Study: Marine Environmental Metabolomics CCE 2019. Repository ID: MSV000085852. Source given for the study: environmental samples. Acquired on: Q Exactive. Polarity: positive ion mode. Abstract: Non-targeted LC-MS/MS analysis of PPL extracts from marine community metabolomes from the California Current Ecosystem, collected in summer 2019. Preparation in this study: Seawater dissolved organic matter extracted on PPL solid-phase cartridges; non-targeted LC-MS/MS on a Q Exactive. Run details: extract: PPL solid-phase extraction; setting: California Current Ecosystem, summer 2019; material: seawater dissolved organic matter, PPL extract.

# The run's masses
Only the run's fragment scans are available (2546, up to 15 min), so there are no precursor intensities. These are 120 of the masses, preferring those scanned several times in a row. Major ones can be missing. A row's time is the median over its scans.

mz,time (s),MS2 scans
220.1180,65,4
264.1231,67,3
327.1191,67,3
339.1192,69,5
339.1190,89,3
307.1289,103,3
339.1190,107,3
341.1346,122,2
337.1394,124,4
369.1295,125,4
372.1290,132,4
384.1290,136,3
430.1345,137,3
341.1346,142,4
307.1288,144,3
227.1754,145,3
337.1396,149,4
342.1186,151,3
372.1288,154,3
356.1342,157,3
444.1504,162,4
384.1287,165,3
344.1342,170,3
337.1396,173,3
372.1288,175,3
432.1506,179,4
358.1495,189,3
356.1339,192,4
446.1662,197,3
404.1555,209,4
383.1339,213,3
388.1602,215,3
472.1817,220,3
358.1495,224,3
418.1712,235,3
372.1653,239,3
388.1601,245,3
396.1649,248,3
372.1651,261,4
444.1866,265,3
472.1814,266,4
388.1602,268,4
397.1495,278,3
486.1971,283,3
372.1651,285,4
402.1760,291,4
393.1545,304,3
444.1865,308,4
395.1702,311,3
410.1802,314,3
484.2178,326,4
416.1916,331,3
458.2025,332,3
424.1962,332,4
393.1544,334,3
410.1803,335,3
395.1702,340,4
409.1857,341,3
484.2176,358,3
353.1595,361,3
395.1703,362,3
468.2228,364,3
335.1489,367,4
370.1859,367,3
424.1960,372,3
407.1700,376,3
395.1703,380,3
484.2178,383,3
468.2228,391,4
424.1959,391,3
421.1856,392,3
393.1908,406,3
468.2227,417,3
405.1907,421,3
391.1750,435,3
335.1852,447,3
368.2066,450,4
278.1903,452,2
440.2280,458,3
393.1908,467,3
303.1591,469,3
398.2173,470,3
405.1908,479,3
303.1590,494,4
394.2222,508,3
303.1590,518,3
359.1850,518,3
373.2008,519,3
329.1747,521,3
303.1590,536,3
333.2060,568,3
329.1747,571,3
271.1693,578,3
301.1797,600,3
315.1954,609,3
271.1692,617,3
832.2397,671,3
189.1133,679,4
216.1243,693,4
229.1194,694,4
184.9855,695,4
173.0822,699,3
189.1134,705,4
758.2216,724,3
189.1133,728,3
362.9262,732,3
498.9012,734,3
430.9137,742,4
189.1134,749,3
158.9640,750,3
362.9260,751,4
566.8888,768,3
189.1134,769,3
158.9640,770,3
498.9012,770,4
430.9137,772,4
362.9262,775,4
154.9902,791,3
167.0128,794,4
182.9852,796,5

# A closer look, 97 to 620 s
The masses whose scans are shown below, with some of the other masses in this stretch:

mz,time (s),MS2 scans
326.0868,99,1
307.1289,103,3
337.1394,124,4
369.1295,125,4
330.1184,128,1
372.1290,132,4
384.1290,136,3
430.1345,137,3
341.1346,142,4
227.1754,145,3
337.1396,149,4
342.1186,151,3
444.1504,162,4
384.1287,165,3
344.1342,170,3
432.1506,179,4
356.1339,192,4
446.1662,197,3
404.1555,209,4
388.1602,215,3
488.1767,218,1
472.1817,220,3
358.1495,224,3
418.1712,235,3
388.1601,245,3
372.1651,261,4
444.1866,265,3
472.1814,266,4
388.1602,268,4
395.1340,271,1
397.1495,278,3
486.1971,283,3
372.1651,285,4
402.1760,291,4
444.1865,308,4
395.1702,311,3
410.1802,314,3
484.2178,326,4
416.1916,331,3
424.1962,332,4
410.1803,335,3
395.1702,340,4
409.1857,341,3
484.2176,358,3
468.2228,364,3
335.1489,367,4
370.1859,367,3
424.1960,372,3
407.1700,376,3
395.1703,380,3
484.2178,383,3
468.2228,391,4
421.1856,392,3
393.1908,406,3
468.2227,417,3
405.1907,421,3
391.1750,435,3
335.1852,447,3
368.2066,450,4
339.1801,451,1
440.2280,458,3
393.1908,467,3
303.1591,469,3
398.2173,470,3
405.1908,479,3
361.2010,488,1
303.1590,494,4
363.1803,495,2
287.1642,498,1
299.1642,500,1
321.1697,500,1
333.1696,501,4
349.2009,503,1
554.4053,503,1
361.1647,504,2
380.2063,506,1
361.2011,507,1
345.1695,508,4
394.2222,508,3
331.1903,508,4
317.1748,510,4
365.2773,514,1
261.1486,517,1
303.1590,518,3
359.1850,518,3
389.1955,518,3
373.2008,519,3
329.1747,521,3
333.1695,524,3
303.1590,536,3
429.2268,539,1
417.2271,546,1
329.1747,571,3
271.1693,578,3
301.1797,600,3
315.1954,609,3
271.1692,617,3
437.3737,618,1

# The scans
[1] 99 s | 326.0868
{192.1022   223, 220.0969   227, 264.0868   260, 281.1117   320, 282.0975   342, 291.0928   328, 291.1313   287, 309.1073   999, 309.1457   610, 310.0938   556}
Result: Mass differences fit CO2 to 282.0975. No formula scored well. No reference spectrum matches.

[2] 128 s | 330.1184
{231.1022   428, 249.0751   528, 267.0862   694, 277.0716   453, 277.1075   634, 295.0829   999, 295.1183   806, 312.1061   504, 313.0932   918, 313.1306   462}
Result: Composition C14H20NO8+; not identified further.
Peak assignments: 313.0932 = C14H17O8+; 295.0829 = C14H15O7+; 277.0716 = C14H13O6+

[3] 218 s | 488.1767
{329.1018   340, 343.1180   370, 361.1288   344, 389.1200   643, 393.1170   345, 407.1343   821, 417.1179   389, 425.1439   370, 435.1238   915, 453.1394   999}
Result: Composition C21H30NO12+; not identified further.
Peak assignments: 453.1394 = C21H25O11+; 417.1179 = C21H21O9+; 407.1343 = C20H23O9+; 361.1288 = C19H21O7+; 343.1180 = C19H19O6+

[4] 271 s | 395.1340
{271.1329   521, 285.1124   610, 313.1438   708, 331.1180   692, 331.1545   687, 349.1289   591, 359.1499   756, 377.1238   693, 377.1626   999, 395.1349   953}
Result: Ion C19H23O9+, likely [M+H]+ of C19H22O9; structure open.
Peak assignments: 395.1349 = C19H23O9+ precursor; 377.1238 = C19H21O8+; 349.1289 = C18H21O7+; 331.1180 = C18H19O6+; 285.1124 = C17H17O4+; 271.1329 = C17H19O3+

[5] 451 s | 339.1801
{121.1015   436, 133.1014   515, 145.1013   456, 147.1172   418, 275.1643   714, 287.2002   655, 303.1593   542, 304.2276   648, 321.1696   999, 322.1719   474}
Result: Ion C18H27O6+, likely [M+H]+ of C18H26O6; structure open.
Peak assignments: 321.1696 = C18H25O5+; 303.1593 = C18H23O4+; 275.1643 = C17H23O3+; 147.1172 = C11H15+; 133.1014 = C10H13+; 121.1015 = C9H13+

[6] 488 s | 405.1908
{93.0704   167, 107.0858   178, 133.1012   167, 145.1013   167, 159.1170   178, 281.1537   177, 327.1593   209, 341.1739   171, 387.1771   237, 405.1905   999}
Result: Ion C22H29O7+, likely [M+H]+ of C22H28O7; structure open.
Peak assignments: 405.1905 = C22H29O7+ precursor; 327.1593 = C20H23O4+; 281.1537 = C19H21O2+; 159.1170 = C12H15+; 133.1012 = C10H13+; 107.0858 = C8H11+; 93.0704 = C7H9+

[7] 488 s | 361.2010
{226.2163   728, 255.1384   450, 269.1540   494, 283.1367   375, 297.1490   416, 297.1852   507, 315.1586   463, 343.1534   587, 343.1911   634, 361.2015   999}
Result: Composition C21H29O5+; not identified further.
Peak assignments: 361.2015 = C21H29O5+ precursor; 343.1911 = C21H27O4+; 297.1852 = C20H25O2+; 297.1490 = C19H21O3+; 269.1540 = C18H21O2+; 255.1384 = C17H19O2+

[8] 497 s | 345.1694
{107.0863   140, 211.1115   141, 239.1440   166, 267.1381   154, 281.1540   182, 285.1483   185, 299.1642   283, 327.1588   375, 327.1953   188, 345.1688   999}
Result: Composition C20H25O5+; not identified further.
Peak assignments: 345.1688 = C20H25O5+ precursor; 299.1642 = C19H23O3+; 281.1540 = C19H21O2+; 267.1381 = C18H19O2+; 239.1440 = C17H19O+; 211.1115 = C15H15O+; 107.0863 = C8H11+

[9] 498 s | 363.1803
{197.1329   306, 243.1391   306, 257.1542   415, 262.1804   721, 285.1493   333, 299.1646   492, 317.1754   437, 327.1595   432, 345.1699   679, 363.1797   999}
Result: Ion C20H27O6+, likely [M+H]+ of C20H26O6; structure open.
Peak assignments: 363.1797 = C20H27O6+ precursor; 345.1699 = C20H25O5+; 327.1595 = C20H23O4+; 317.1754 = C19H25O4+; 299.1646 = C19H23O3+; 285.1493 = C18H21O3+; 257.1542 = C17H21O2+; 243.1391 = C16H19O2+; 197.1329 = C15H17+

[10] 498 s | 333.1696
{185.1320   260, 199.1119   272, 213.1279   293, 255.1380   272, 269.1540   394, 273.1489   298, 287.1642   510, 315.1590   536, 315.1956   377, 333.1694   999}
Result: Composition C19H25O5+; not identified further.
Peak assignments: 333.1694 = C19H25O5+ precursor; 287.1642 = C18H23O3+; 273.1489 = C17H21O3+; 269.1540 = C18H21O2+; 255.1380 = C17H19O2+; 213.1279 = C15H17O+; 199.1119 = C14H15O+

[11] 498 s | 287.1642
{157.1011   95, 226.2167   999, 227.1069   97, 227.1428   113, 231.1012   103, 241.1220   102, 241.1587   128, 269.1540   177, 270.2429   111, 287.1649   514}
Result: Composition C18H23O3+; not identified further.

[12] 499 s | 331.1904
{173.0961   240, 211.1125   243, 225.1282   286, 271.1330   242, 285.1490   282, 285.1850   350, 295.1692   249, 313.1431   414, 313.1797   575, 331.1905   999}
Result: Composition C20H27O4+; not identified further.
Peak assignments: 331.1905 = C20H27O4+ precursor; 295.1692 = C20H23O2+; 285.1850 = C19H25O2+; 285.1490 = C18H21O3+; 271.1330 = C17H19O3+; 225.1282 = C16H17O+; 211.1125 = C15H15O+

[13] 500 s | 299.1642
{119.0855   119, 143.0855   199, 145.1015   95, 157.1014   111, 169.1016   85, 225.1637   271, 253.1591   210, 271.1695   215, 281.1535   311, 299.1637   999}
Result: Composition C19H23O3+; not identified further.
Peak assignments: 299.1637 = C19H23O3+ precursor; 271.1695 = C18H23O2+; 253.1591 = C18H21O+; 225.1637 = C17H21+; 169.1016 = C13H13+; 143.0855 = C11H11+; 119.0855 = C9H11+

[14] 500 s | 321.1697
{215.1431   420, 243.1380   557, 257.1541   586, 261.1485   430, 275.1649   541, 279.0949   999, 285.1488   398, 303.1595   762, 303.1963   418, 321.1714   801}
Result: Ion C18H25O5+, likely [M+H]+ of C18H24O5; structure open.
Peak assignments: 321.1714 = C18H25O5+ precursor; 303.1595 = C18H23O4+; 285.1488 = C18H21O3+; 275.1649 = C17H23O3+; 261.1485 = C16H21O3+; 257.1541 = C17H21O2+; 243.1380 = C16H19O2+; 215.1431 = C15H19O+

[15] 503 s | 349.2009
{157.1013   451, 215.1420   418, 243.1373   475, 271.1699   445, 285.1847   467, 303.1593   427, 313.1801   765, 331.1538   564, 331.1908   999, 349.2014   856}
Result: Ion C20H29O5+, likely [M+H]+ of C20H28O5; structure open.
Possible structures for C20H28O5 [M+H]+ (probability): Tricholomalide A, C=C1COC2C3C(=O)CC(C(C)C)C3(C)CC3OC(=O)CC3(C)C12O, p=0.06; CC(C)C12C=C3C(O)CC4C5(C)CCC(OC5=O)C4(C)C3(CC1)OO2, p=0.06; Tricholomalide B, C=C(CO)C1(O)C=C2C(=O)CC(C(C)C)C2(C)CC2OC(=O)CC21C, p=0.03; other, p=0.85
Peak assignments: 349.2014 = C20H29O5+ precursor; 331.1908 = C20H27O4+; 313.1801 = C20H25O3+; 303.1593 = C18H23O4+; 271.1699 = C18H23O2+

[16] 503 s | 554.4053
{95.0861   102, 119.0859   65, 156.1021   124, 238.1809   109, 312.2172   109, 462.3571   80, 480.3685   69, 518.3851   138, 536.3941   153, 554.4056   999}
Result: Composition C31H56NO7+; not identified further.
Peak assignments: 554.4056 = C31H56NO7+ precursor; 518.3851 = C31H52NO5+; 480.3685 = C28H50NO5+; 312.2172 = C17H30NO4+; 238.1809 = C14H24NO2+; 156.1021 = C8H14NO2+; 119.0859 = C9H11+; 95.0861 = C7H11+

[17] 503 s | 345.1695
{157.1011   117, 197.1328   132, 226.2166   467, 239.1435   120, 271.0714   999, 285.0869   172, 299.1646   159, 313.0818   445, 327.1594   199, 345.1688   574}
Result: Composition C20H25O5+; not identified further. Some main peaks are unassigned, so the spectrum may be mixed.

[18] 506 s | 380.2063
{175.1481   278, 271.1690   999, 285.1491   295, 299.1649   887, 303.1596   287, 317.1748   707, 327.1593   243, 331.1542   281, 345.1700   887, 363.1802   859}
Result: Ion C20H30NO6+, likely [M+NH4]+ of C20H26O6; structure open.
Peak assignments: 363.1802 = C20H27O6+; 345.1700 = C20H25O5+; 331.1542 = C19H23O5+; 327.1593 = C20H23O4+; 317.1748 = C19H25O4+; 303.1596 = C18H23O4+; 299.1649 = C19H23O3+; 285.1491 = C18H21O3+; 175.1481 = C13H19+

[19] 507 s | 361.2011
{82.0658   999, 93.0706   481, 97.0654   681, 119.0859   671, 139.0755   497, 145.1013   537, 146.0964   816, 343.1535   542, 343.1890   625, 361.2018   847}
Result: Composition C21H29O5+; not identified further.
Peak assignments: 361.2018 = C21H29O5+ precursor; 139.0755 = C8H11O2+; 119.0859 = C9H11+; 97.0654 = C6H9O+; 93.0706 = C7H9+

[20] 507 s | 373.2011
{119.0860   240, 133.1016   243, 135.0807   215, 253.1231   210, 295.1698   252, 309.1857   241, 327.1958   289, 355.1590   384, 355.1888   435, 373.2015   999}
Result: Composition C22H29O5+; not identified further.
Peak assignments: 373.2015 = C22H29O5+ precursor; 327.1958 = C21H27O3+; 309.1857 = C21H25O2+; 295.1698 = C20H23O2+; 253.1231 = C17H17O2+; 135.0807 = C9H11O+; 133.1016 = C10H13+; 119.0860 = C9H11+

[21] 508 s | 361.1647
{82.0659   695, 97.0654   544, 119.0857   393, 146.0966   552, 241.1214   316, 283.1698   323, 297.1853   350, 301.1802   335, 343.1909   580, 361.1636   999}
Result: Composition C20H25O6+; not identified further.
Peak assignments: 361.1636 = C20H25O6+ precursor; 283.1698 = C19H23O2+; 119.0857 = C9H11+; 97.0654 = C6H9O+

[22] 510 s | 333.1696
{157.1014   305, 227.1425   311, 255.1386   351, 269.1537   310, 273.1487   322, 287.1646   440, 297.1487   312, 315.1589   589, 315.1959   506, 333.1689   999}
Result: Composition C19H25O5+; not identified further.
Peak assignments: 333.1689 = C19H25O5+ precursor; 297.1487 = C19H21O3+; 287.1646 = C18H23O3+; 273.1487 = C17H21O3+; 269.1537 = C18H21O2+; 255.1386 = C17H19O2+

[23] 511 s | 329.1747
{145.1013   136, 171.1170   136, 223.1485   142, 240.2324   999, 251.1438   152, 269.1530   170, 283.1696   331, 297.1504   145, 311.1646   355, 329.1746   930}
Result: Composition C20H25O4+; not identified further.
Peak assignments: 329.1746 = C20H25O4+ precursor; 311.1646 = C20H23O3+; 297.1504 = C19H21O3+; 283.1696 = C19H23O2+; 251.1438 = C18H19O+; 223.1485 = C17H19+; 171.1170 = C13H15+

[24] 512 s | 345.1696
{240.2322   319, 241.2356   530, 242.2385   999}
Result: Composition C20H25O5+; not identified further. This scan alone may not settle the call. Some main peaks are unassigned, so the spectrum may be mixed.

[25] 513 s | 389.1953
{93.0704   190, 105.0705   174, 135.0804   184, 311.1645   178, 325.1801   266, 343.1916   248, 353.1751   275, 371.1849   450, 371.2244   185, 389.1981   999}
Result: Ion C22H29O6+, likely [M+H]+ of C22H28O6; structure open.
Possible structures for C22H28O6 [M+H]+ (probability): Quassin, COC1=CC(C)C2CC3OC(=O)CC4C(C)=C(OC)C(=O)C(C2(C)C1=O)C34C, p=0.44; COC1=CC(C)C2CC3OC(=O)C=C4C(C)C5OCOC5C(C43C)C2(C)C1=O, p=0.06; other, p=0.50
Peak assignments: 389.1981 = C22H29O6+ precursor; 353.1751 = C22H25O4+; 343.1916 = C21H27O4+; 325.1801 = C21H25O3+; 311.1645 = C20H23O3+; 135.0804 = C9H11O+; 105.0705 = C8H9+; 93.0704 = C7H9+

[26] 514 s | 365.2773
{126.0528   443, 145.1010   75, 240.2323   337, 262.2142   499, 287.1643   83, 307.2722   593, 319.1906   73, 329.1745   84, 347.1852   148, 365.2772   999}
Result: [M+Na]+ of C19H38N2O3; a weak lead is Lauramidopropyl betaine, CCCCCCCCCCCC(=O)NCCC[N+](C)(C)CC(=O)[O-] or something close to it. This scan alone may not settle the call.
Peak assignments: 365.2772 = C19H38N2NaO3+ precursor; 307.2722 = C17H36N2NaO+; 262.2142 = C15H29NNaO+; 240.2323 = C15H30NO+; 126.0528 = C4H9NNaO2+

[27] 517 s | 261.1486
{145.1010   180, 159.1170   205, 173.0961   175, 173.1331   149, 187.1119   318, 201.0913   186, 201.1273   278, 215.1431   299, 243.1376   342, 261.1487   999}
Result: Composition C16H21O3+; not identified further.
Peak assignments: 261.1487 = C16H21O3+ precursor; 215.1431 = C15H19O+; 201.1273 = C14H17O+; 201.0913 = C13H13O2+; 187.1119 = C13H15O+; 173.1331 = C13H17+; 159.1170 = C12H15+

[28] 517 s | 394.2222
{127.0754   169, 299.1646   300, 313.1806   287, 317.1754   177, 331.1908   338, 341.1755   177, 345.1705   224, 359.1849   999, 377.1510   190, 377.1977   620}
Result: Ion C21H32NO6+, likely [M+NH4]+ of C21H28O6; structure open.
Peak assignments: 377.1977 = C21H29O6+; 345.1705 = C20H25O5+; 341.1755 = C21H25O4+; 331.1908 = C20H27O4+; 317.1754 = C19H25O4+; 313.1806 = C20H25O3+; 299.1646 = C19H23O3+; 127.0754 = C7H11O2+

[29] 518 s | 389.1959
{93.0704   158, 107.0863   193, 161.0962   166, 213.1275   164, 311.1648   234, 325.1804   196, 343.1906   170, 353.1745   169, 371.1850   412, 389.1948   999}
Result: Mass differences fit CH2O2 to 343.1906, CH2O2 + H2O to 325.1804. By mass alone: 107.0863 C8H11+, 93.0704 C7H9+. No formula scored well. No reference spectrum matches.

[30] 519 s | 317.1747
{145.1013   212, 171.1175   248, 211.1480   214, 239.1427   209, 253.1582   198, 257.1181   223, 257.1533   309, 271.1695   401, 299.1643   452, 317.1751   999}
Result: Ion C19H25O4+, likely [M+H]+ of C19H24O4; structure open.
Peak assignments: 317.1751 = C19H25O4+ precursor; 299.1643 = C19H23O3+; 271.1695 = C18H23O2+; 257.1181 = C16H17O3+; 211.1480 = C16H19+; 171.1175 = C13H15+

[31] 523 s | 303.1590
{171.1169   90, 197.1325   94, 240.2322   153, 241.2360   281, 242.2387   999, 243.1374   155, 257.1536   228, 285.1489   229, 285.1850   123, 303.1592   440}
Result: Composition C18H23O4+; not identified further. Some main peaks are unassigned, so the spectrum may be mixed.

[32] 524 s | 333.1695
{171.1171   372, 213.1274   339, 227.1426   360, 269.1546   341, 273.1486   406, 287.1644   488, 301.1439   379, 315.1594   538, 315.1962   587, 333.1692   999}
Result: Composition C19H25O5+; not identified further.
Peak assignments: 333.1692 = C19H25O5+ precursor; 315.1594 = C19H23O4+; 301.1439 = C18H21O4+; 287.1644 = C18H23O3+; 273.1486 = C17H21O3+; 269.1546 = C18H21O2+; 213.1274 = C15H17O+; 171.1171 = C13H15+

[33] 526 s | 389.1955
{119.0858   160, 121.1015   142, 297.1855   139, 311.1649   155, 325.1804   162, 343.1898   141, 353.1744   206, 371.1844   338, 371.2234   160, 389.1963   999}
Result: Ion C22H29O6+, likely [M+H]+ of C22H28O6; structure open.
Peak assignments: 389.1963 = C22H29O6+ precursor; 325.1804 = C21H25O3+; 311.1649 = C20H23O3+; 297.1855 = C20H25O2+; 121.1015 = C9H13+; 119.0858 = C9H11+

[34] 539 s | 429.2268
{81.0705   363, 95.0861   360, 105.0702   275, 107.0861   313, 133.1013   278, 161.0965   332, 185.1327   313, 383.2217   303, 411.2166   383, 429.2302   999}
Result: Composition C25H33O6+; not identified further.
Peak assignments: 429.2302 = C25H33O6+ precursor; 411.2166 = C25H31O5+; 383.2217 = C24H31O4+; 185.1327 = C14H17+; 161.0965 = C11H13O+; 133.1013 = C10H13+; 107.0861 = C8H11+; 105.0702 = C8H9+; 95.0861 = C7H11+; 81.0705 = C6H9+

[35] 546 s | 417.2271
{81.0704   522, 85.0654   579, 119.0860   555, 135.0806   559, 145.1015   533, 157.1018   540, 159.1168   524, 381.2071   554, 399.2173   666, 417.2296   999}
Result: Composition C24H33O6+; not identified further.
Peak assignments: 417.2296 = C24H33O6+ precursor; 399.2173 = C24H31O5+; 381.2071 = C24H29O4+; 159.1168 = C12H15+; 135.0806 = C9H11O+; 119.0860 = C9H11+; 85.0654 = C5H9O+; 81.0704 = C6H9+

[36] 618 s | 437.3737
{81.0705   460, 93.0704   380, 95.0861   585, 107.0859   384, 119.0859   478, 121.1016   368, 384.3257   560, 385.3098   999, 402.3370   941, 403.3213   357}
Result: Mass differences fit H2O + NH3 to 402.3370. By mass alone: 121.1016 C9H13+, 119.0859 C9H11+, 107.0859 C8H11+, 95.0861 C7H11+, 93.0704 C7H9+, 81.0705 C6H9+. No formula scored well. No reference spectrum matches.

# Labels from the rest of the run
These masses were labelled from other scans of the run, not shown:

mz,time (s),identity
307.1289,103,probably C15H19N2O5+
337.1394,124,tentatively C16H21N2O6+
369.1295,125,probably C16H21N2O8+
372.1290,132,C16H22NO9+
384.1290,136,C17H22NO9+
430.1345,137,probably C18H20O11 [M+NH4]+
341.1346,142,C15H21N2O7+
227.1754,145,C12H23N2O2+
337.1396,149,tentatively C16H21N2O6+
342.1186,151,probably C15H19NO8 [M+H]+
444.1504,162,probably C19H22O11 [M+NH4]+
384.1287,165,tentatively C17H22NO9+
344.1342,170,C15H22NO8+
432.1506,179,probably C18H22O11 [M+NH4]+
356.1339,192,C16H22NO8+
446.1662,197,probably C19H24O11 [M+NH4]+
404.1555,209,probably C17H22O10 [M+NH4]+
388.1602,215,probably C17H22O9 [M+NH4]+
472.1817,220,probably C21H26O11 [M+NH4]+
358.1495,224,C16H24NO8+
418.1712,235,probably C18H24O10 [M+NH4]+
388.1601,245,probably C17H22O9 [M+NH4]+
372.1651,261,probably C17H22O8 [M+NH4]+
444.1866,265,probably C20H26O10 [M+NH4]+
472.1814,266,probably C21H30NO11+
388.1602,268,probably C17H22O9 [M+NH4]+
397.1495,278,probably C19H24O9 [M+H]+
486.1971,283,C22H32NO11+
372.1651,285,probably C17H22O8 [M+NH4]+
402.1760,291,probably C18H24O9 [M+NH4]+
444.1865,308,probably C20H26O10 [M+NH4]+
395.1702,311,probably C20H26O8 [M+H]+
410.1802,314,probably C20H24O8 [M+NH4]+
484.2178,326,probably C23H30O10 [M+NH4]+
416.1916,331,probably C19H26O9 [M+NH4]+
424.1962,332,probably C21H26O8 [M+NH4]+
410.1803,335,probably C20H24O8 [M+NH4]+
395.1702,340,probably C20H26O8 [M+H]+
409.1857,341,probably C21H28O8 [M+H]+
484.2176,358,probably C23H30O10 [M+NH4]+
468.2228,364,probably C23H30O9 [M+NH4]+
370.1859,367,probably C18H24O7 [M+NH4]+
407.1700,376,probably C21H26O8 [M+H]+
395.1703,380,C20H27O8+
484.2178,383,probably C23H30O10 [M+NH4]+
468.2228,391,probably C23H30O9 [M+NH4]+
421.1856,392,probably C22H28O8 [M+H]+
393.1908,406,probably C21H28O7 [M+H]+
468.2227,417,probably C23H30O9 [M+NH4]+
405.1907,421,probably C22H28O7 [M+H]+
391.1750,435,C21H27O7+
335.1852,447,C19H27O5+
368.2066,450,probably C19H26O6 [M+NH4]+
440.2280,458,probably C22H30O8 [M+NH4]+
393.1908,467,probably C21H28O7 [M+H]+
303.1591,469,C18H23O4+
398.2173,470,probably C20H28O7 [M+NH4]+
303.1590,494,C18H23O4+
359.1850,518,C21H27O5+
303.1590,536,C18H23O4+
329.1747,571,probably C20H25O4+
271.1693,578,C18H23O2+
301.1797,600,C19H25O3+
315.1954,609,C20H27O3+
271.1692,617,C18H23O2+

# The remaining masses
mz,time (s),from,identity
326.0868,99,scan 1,unknown
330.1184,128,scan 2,C14H20NO8+
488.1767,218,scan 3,C21H30NO12+
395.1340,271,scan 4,probably C19H22O9 [M+H]+
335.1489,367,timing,probably [M+H-H2O]+ of the molecule that gives 370.1859 (C18H24O7)
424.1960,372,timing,probably [M+NH4]+ of the molecule that gives 407.1700 (C21H26O8)
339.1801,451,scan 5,probably C18H26O6 [M+H]+
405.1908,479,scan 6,probably C22H28O7 [M+H]+
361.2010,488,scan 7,C21H29O5+
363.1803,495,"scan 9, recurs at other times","probably C20H26O6 [M+H]+ (perhaps background, or a peak's tail)"
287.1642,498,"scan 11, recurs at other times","probably C18H23O3+ (perhaps background, or a peak's tail)"
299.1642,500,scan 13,C19H23O3+
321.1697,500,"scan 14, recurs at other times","probably C18H24O5 [M+H]+ (perhaps background, or a peak's tail)"
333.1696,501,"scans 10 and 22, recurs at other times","C19H25O5+ (perhaps background, or a peak's tail)"
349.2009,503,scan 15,probably C20H28O5 [M+H]+
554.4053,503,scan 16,C31H56NO7+
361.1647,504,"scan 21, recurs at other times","C20H25O6+ (perhaps background, or a peak's tail)"
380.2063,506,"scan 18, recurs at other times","probably C20H26O6 [M+NH4]+ (perhaps background, or a peak's tail)"
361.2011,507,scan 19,C21H29O5+
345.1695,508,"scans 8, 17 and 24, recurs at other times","C20H25O5+ (perhaps background, or a peak's tail)"
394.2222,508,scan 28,probably C21H28O6 [M+NH4]+
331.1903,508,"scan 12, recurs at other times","C20H27O4+ (perhaps background, or a peak's tail)"
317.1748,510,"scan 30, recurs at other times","probably C19H24O4 [M+H]+ (perhaps background, or a peak's tail)"
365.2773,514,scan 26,"tentatively Lauramidopropyl betaine or an isomer, C19H38N2O3 [M+Na]+, usually a lab contaminant"
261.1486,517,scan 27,C16H21O3+
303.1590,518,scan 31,probably C18H23O4+ (the spectrum may be mixed)
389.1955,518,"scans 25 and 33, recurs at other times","probably C22H28O6 [M+H]+ (perhaps background, or a peak's tail)"
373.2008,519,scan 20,C22H29O5+
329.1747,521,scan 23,C20H25O4+
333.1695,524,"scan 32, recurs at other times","C19H25O5+ (perhaps background, or a peak's tail)"
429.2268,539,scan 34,C25H33O6+
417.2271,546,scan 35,C24H33O6+
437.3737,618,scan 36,unknown

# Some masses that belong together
- At 367 s, 2 masses probably come from one molecule, C18H24O7: 370.1859 [M+NH4]+ and 335.1489 [M+H-H2O]+.
- At 376 s, 2 masses probably come from one molecule, C21H26O8: 407.1700 [M+H]+ and 424.1960 [M+NH4]+.